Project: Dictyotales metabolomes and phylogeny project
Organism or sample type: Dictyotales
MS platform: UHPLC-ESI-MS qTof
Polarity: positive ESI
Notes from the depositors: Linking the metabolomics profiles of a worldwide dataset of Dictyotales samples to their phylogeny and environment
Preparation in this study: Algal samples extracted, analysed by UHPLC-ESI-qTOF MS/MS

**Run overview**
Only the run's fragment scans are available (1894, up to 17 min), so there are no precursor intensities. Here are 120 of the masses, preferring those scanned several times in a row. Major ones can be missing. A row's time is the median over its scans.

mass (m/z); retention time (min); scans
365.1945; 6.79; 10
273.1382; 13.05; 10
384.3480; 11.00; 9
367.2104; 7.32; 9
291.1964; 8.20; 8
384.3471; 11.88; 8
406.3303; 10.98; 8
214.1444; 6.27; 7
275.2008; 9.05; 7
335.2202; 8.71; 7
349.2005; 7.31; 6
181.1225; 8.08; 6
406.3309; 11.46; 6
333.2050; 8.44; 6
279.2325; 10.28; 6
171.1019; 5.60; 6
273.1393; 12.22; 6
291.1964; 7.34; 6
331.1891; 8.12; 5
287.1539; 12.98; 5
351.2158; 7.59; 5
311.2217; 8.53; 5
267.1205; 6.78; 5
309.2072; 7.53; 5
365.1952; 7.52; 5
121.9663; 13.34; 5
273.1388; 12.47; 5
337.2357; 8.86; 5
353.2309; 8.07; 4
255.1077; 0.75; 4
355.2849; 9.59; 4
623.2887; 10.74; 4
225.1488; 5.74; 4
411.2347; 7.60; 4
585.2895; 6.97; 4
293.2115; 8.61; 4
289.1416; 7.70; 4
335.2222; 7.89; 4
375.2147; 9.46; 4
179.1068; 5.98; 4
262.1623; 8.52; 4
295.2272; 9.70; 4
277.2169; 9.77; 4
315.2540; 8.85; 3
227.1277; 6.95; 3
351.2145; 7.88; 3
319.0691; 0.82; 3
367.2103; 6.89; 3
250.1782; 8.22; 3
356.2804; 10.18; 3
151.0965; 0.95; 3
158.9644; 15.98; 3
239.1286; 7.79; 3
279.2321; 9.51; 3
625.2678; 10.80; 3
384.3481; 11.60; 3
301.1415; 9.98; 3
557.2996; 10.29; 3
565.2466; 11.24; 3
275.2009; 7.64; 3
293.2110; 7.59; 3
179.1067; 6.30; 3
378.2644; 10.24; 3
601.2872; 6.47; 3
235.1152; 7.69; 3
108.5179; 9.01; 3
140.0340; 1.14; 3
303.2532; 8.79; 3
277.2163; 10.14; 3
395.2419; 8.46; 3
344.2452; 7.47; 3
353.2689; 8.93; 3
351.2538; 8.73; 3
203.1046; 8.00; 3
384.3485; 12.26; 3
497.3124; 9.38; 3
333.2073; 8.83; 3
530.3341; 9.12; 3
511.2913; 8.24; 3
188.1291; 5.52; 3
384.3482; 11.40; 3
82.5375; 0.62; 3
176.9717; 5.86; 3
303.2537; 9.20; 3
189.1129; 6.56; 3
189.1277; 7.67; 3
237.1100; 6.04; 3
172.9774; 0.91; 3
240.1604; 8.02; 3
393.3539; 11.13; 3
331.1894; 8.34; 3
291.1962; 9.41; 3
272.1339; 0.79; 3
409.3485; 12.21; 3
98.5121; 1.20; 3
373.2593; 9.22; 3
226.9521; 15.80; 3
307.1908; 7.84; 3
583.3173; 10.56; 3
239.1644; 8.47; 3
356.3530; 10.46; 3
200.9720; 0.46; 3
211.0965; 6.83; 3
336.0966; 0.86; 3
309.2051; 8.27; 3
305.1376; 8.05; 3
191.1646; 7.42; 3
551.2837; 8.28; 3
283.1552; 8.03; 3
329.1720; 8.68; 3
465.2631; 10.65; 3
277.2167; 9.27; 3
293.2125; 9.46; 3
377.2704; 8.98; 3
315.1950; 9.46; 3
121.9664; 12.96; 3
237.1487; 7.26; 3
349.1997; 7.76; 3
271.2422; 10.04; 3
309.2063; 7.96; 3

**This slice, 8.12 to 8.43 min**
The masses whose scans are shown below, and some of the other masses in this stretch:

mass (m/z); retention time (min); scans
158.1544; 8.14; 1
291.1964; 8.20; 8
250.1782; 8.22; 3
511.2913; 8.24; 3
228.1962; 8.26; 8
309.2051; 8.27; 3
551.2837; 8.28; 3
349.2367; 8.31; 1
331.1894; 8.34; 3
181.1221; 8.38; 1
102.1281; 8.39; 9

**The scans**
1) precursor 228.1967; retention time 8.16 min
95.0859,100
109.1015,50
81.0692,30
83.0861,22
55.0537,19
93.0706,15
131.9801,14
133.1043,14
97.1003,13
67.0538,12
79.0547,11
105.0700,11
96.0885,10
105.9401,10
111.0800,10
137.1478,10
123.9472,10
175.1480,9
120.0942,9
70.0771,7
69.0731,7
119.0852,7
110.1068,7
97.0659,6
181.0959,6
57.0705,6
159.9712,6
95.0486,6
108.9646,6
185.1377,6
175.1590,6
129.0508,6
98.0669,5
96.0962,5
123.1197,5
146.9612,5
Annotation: Best ion formula, uncertain: C13H26NO2+.
Assigned peaks: 55.0537 C4H7+ | 57.0705 C4H9+ | 67.0538 C5H7+ | 79.0547 C6H7+ | 81.0692 C6H9+ | 83.0861 C6H11+ | 93.0706 C7H9+ | 95.0486 C6H7O+ | 95.0859 C7H11+ | 97.0659 C6H9O+ | 97.1003 C7H13+ | 105.0700 C8H9+ | 109.1015 C8H13+ | 111.0800 C7H11O+ | 119.0852 C9H11+ | 175.1480 C13H19+ (loss of 2 H2O + NH3)

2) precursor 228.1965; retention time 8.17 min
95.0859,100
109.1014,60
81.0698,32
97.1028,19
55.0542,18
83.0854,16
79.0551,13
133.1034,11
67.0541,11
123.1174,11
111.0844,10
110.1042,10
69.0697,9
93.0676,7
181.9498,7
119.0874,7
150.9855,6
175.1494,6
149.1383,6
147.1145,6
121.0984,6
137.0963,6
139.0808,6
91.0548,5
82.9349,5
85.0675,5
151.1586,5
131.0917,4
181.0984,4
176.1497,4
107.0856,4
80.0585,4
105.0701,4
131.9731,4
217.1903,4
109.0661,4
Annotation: The ion is C13H26NO2+.
Assigned peaks: 55.0542 C4H7+ | 67.0541 C5H7+ | 69.0697 C5H9+ | 79.0551 C6H7+ | 81.0698 C6H9+ | 83.0854 C6H11+ | 91.0548 C7H7+ | 95.0859 C7H11+ | 109.1014 C8H13+ | 123.1174 C9H15+

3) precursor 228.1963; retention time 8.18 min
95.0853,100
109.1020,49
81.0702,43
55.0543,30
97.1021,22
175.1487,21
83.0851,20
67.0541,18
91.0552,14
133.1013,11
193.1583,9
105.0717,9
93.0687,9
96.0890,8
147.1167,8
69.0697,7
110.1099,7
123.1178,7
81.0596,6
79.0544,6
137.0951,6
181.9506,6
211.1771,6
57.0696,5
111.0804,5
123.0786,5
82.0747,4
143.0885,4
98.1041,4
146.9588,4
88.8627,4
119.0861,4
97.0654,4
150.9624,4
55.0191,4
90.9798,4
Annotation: The ion is C13H26NO2+.
Assigned peaks: 55.0543 C4H7+ | 57.0696 C4H9+ | 67.0541 C5H7+ | 69.0697 C5H9+ | 79.0544 C6H7+ | 81.0702 C6H9+ | 83.0851 C6H11+ | 91.0552 C7H7+ | 95.0853 C7H11+ | 97.1021 C7H13+ | 109.1020 C8H13+ | 111.0804 C7H11O+ | 119.0861 C9H11+ | 123.1178 C9H15+ | 133.1013 C10H13+ | 147.1167 C11H15+ | 175.1487 C13H19+ (loss of 2 H2O + NH3) | 193.1583 C13H21O+ (loss of H2O + NH3)

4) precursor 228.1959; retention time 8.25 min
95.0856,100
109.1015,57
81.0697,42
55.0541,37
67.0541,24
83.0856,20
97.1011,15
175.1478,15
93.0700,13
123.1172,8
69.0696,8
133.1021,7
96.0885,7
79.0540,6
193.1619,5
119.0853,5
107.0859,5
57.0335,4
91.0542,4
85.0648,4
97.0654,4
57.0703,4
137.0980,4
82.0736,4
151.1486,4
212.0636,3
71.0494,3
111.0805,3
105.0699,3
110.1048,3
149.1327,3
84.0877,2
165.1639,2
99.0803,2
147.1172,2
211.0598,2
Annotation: The ion is C13H26NO2+. Class: Fatty Acyls.
Assigned peaks: 55.0541 C4H7+ | 57.0335 C3H5O+ | 57.0703 C4H9+ | 67.0541 C5H7+ | 69.0696 C5H9+ | 79.0540 C6H7+ | 81.0697 C6H9+ | 83.0856 C6H11+ | 85.0648 C5H9O+ | 91.0542 C7H7+ | 93.0700 C7H9+ | 95.0856 C7H11+ | 97.0654 C6H9O+ | 97.1011 C7H13+ | 107.0859 C8H11+ | 109.1015 C8H13+ | 119.0853 C9H11+ | 123.1172 C9H15+ | 133.1021 C10H13+ | 175.1478 C13H19+ (loss of 2 H2O + NH3)

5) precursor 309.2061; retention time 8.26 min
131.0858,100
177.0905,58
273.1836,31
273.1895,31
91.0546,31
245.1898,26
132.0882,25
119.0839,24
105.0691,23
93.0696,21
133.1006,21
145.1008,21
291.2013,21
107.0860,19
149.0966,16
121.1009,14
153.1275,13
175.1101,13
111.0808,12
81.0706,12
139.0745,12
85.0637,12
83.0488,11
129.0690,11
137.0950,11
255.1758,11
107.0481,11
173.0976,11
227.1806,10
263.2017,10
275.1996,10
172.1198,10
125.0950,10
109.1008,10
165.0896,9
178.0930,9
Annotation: The ion is C18H29O4+.
Assigned peaks: 81.0706 C6H9+ | 83.0488 C5H7O+ | 91.0546 C7H7+ | 93.0696 C7H9+ | 105.0691 C8H9+ | 107.0860 C8H11+ | 109.1008 C8H13+ | 111.0808 C7H11O+ | 121.1009 C9H13+ | 131.0858 C10H11+ | 133.1006 C10H13+ | 139.0745 C8H11O2+ | 145.1008 C11H13+ | 149.0966 C10H13O+ | 153.1275 C10H17O+ | 177.0905 C11H13O2+ | 227.1806 C17H23+ | 245.1898 C17H25O+ (loss of CH2O2 + H2O) | 263.2017 C17H27O2+ (loss of CH2O2)
Chance of each structure for C18H28O4 [M+H]+: 9-L1-PhytoP (LMFA02030005), CCC1=C(C=CC(O)CCCCCCCC(=O)O)CCC1=O, p=0.04 | CCC(O)C=CC1C=CC(=O)C1CCCCCCCC(=O)O, p=0.03 | 9-B1-PhytoP, CCC1=C(C=CC(O)CCCCCCCC(=O)O)C(=O)CC1, p=0.03 | something else, p=0.90

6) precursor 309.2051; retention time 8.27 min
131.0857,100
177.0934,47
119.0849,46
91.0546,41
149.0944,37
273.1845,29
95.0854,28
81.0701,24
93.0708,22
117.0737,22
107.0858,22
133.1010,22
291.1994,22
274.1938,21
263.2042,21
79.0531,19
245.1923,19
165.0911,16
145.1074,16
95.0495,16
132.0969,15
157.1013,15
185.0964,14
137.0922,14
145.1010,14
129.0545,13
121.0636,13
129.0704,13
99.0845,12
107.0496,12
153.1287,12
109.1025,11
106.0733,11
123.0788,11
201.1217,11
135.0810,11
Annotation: Best ion formula, uncertain: C18H29O4+.
Assigned peaks: 81.0701 C6H9+ | 91.0546 C7H7+ | 93.0708 C7H9+ | 95.0495 C6H7O+ | 95.0854 C7H11+ | 107.0496 C7H7O+ | 107.0858 C8H11+ | 119.0849 C9H11+ | 129.0545 C6H9O3+ | 129.0704 C10H9+ | 131.0857 C10H11+ | 133.1010 C10H13+ | 135.0810 C9H11O+ | 145.1010 C11H13+ | 157.1013 C12H13+ | 165.0911 C10H13O2+ | 273.1845 C18H25O2+ (loss of 2 H2O) | 274.1938 C18H26O2+•

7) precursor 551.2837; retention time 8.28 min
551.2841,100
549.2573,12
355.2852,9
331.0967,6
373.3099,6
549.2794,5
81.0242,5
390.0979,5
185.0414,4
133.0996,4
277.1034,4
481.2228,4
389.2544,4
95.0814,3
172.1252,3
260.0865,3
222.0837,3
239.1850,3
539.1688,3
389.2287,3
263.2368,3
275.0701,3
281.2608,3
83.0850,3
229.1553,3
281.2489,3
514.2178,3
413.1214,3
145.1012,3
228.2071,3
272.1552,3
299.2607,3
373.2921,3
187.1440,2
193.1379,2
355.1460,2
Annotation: Small ions: 145.1012 C11H13+, 83.0850 C6H11+. No confident formula. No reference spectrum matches.

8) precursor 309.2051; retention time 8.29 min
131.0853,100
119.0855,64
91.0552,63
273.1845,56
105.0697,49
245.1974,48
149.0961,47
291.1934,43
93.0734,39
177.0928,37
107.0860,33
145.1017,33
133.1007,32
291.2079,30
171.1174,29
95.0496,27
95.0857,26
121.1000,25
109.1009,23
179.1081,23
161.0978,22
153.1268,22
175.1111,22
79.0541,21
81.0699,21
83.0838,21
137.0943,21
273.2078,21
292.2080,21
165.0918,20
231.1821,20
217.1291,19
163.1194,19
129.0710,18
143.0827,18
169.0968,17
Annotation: Best ion formula, uncertain: C18H29O4+.
Assigned peaks: 79.0541 C6H7+ | 81.0699 C6H9+ | 91.0552 C7H7+ | 95.0496 C6H7O+ | 95.0857 C7H11+ | 105.0697 C8H9+ | 107.0860 C8H11+ | 109.1009 C8H13+ | 119.0855 C9H11+ | 129.0710 C10H9+ | 131.0853 C10H11+ | 133.1007 C10H13+ | 145.1017 C11H13+ | 149.0961 C10H13O+ | 153.1268 C10H17O+ | 165.0918 C10H13O2+ | 175.1111 C12H15O+ | 273.1845 C18H25O2+ (loss of 2 H2O)

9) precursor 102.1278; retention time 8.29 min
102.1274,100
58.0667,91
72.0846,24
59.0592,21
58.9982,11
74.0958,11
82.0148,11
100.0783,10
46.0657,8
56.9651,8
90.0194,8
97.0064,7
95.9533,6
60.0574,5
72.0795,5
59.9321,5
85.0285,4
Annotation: The ion is C6H16N+. This scan alone may not settle the call. Much of the strong signal is not assigned to this ion.

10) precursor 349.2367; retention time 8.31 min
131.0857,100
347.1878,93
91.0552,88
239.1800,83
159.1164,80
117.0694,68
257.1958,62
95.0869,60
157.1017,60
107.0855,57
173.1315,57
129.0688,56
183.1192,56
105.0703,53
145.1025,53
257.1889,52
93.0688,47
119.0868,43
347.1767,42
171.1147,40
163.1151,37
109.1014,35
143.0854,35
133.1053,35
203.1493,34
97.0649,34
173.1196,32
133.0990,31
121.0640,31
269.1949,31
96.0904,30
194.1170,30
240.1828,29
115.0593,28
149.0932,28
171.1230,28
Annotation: Ion C21H33O4+, likely [M+H]+ of C21H32O4; structure open.

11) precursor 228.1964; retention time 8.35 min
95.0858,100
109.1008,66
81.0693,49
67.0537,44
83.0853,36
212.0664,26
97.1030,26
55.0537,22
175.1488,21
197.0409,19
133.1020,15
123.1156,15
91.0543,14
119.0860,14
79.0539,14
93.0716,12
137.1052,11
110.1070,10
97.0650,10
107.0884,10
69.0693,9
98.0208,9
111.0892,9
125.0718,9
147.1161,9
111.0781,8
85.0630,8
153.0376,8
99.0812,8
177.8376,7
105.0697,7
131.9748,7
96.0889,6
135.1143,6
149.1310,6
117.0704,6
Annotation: The ion is C13H26NO2+.
Assigned peaks: 55.0537 C4H7+ | 67.0537 C5H7+ | 69.0693 C5H9+ | 79.0539 C6H7+ | 81.0693 C6H9+ | 83.0853 C6H11+ | 91.0543 C7H7+ | 95.0858 C7H11+ | 97.0650 C6H9O+ | 99.0812 C6H11O+ | 105.0697 C8H9+ | 109.1008 C8H13+ | 117.0704 C9H9+ | 119.0860 C9H11+ | 133.1020 C10H13+ | 147.1161 C11H15+ | 175.1488 C13H19+ (loss of 2 H2O + NH3)

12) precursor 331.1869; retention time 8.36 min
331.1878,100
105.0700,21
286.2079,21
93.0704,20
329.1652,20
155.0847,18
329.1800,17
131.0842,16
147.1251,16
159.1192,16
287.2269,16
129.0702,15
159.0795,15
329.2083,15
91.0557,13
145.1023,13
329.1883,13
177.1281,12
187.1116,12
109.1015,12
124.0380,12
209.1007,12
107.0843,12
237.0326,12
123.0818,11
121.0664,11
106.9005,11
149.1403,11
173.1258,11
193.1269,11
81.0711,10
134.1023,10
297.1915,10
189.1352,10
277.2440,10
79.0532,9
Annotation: Best ion formula, uncertain: C18H28NaO4+. The call may need more than this one scan.

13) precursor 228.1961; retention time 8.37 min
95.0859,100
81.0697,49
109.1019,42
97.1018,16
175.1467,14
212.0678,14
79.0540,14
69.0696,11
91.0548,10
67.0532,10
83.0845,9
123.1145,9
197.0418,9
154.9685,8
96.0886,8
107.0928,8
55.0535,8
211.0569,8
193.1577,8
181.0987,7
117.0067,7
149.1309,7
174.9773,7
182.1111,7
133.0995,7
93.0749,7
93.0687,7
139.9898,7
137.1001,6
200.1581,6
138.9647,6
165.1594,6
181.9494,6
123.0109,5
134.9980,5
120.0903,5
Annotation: The ion is C13H26NO2+.
Assigned peaks: 55.0535 C4H7+ | 69.0696 C5H9+ | 79.0540 C6H7+ | 81.0697 C6H9+ | 91.0548 C7H7+ | 95.0859 C7H11+ | 97.1018 C7H13+ | 109.1019 C8H13+

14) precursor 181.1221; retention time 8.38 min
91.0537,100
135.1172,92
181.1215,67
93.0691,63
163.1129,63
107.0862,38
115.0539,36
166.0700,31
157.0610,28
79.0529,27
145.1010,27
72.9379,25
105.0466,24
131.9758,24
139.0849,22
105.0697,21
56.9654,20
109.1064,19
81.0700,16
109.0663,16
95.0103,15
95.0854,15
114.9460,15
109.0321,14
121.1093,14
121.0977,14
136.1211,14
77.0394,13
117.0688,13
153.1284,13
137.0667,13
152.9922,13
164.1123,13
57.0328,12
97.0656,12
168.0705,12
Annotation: Tentatively Dihydroactinidiolide, CC1(C)CCCC2(C)OC(=O)C=C12 (C11H16O2, [M+H]+). This scan alone may not settle the call.
Assigned peaks: 57.0328 C3H5O+ | 77.0394 C6H5+ | 81.0700 C6H9+ | 91.0537 C7H7+ (loss of C4H10O2) | 93.0691 C7H9+ (loss of C4H8O2) | 95.0854 C7H11+ (loss of C4H6O2) | 97.0656 C6H9O+ (loss of C5H8O) | 105.0697 C8H9+ (loss of C3H8O2) | 107.0862 C8H11+ (loss of C3H6O2) | 115.0539 C9H7+ | 135.1172 C10H15+ (loss of CH2O2) | 145.1010 C11H13+ (loss of 2 H2O) | 153.1284 C10H17O+ (loss of CO) | 163.1129 C11H15O+ (loss of H2O) | 181.1215 C11H17O2+ (precursor)
Chance of each structure for C11H16O2 [M+H]+: Dihydroactinidiolide, CC1(C)CCCC2(C)OC(=O)C=C12, p=0.54 | 6-methyl-3-methylidene-1-oxaspiro[4.5]decan-2-one, C=C1CC2(CCCCC2C)OC1=O, p=0.07 | 3-ethyl-3-methyl-4,5,6,7-tetrahydro-2-benzofuran-1-one, CCC1(C)OC(=O)C2=C1CCCC2, p=0.04 | something else, p=0.35

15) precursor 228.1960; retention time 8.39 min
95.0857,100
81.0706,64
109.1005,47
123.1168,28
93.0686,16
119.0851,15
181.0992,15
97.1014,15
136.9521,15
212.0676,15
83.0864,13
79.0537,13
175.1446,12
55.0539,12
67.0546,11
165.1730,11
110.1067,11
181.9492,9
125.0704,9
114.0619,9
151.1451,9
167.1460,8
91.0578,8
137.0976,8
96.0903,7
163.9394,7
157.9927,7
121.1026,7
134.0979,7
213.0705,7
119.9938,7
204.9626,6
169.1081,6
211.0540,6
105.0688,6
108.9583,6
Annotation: The ion is C13H26NO2+.
Assigned peaks: 55.0539 C4H7+ | 67.0546 C5H7+ | 79.0537 C6H7+ | 81.0706 C6H9+ | 83.0864 C6H11+ | 95.0857 C7H11+ | 97.1014 C7H13+ | 109.1005 C8H13+ | 119.0851 C9H11+ | 123.1168 C9H15+

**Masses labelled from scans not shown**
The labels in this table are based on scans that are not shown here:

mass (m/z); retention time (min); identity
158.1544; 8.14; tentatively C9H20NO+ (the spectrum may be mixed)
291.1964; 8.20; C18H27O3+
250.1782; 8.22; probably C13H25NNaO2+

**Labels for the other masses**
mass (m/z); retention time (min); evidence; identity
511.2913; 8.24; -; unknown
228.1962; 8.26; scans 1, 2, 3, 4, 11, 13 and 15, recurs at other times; tentatively C13H26NO2+ (perhaps background, or a peak's tail)
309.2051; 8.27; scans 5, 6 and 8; C18H29O4+
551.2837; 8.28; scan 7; unknown
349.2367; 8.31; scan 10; probably C21H32O4 [M+H]+
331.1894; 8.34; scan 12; tentatively C18H28NaO4+
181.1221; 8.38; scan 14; tentatively Dihydroactinidiolide, C11H16O2 [M+H]+
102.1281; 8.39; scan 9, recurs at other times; probably C6H16N+ (the spectrum may be mixed) (perhaps background, or a peak's tail)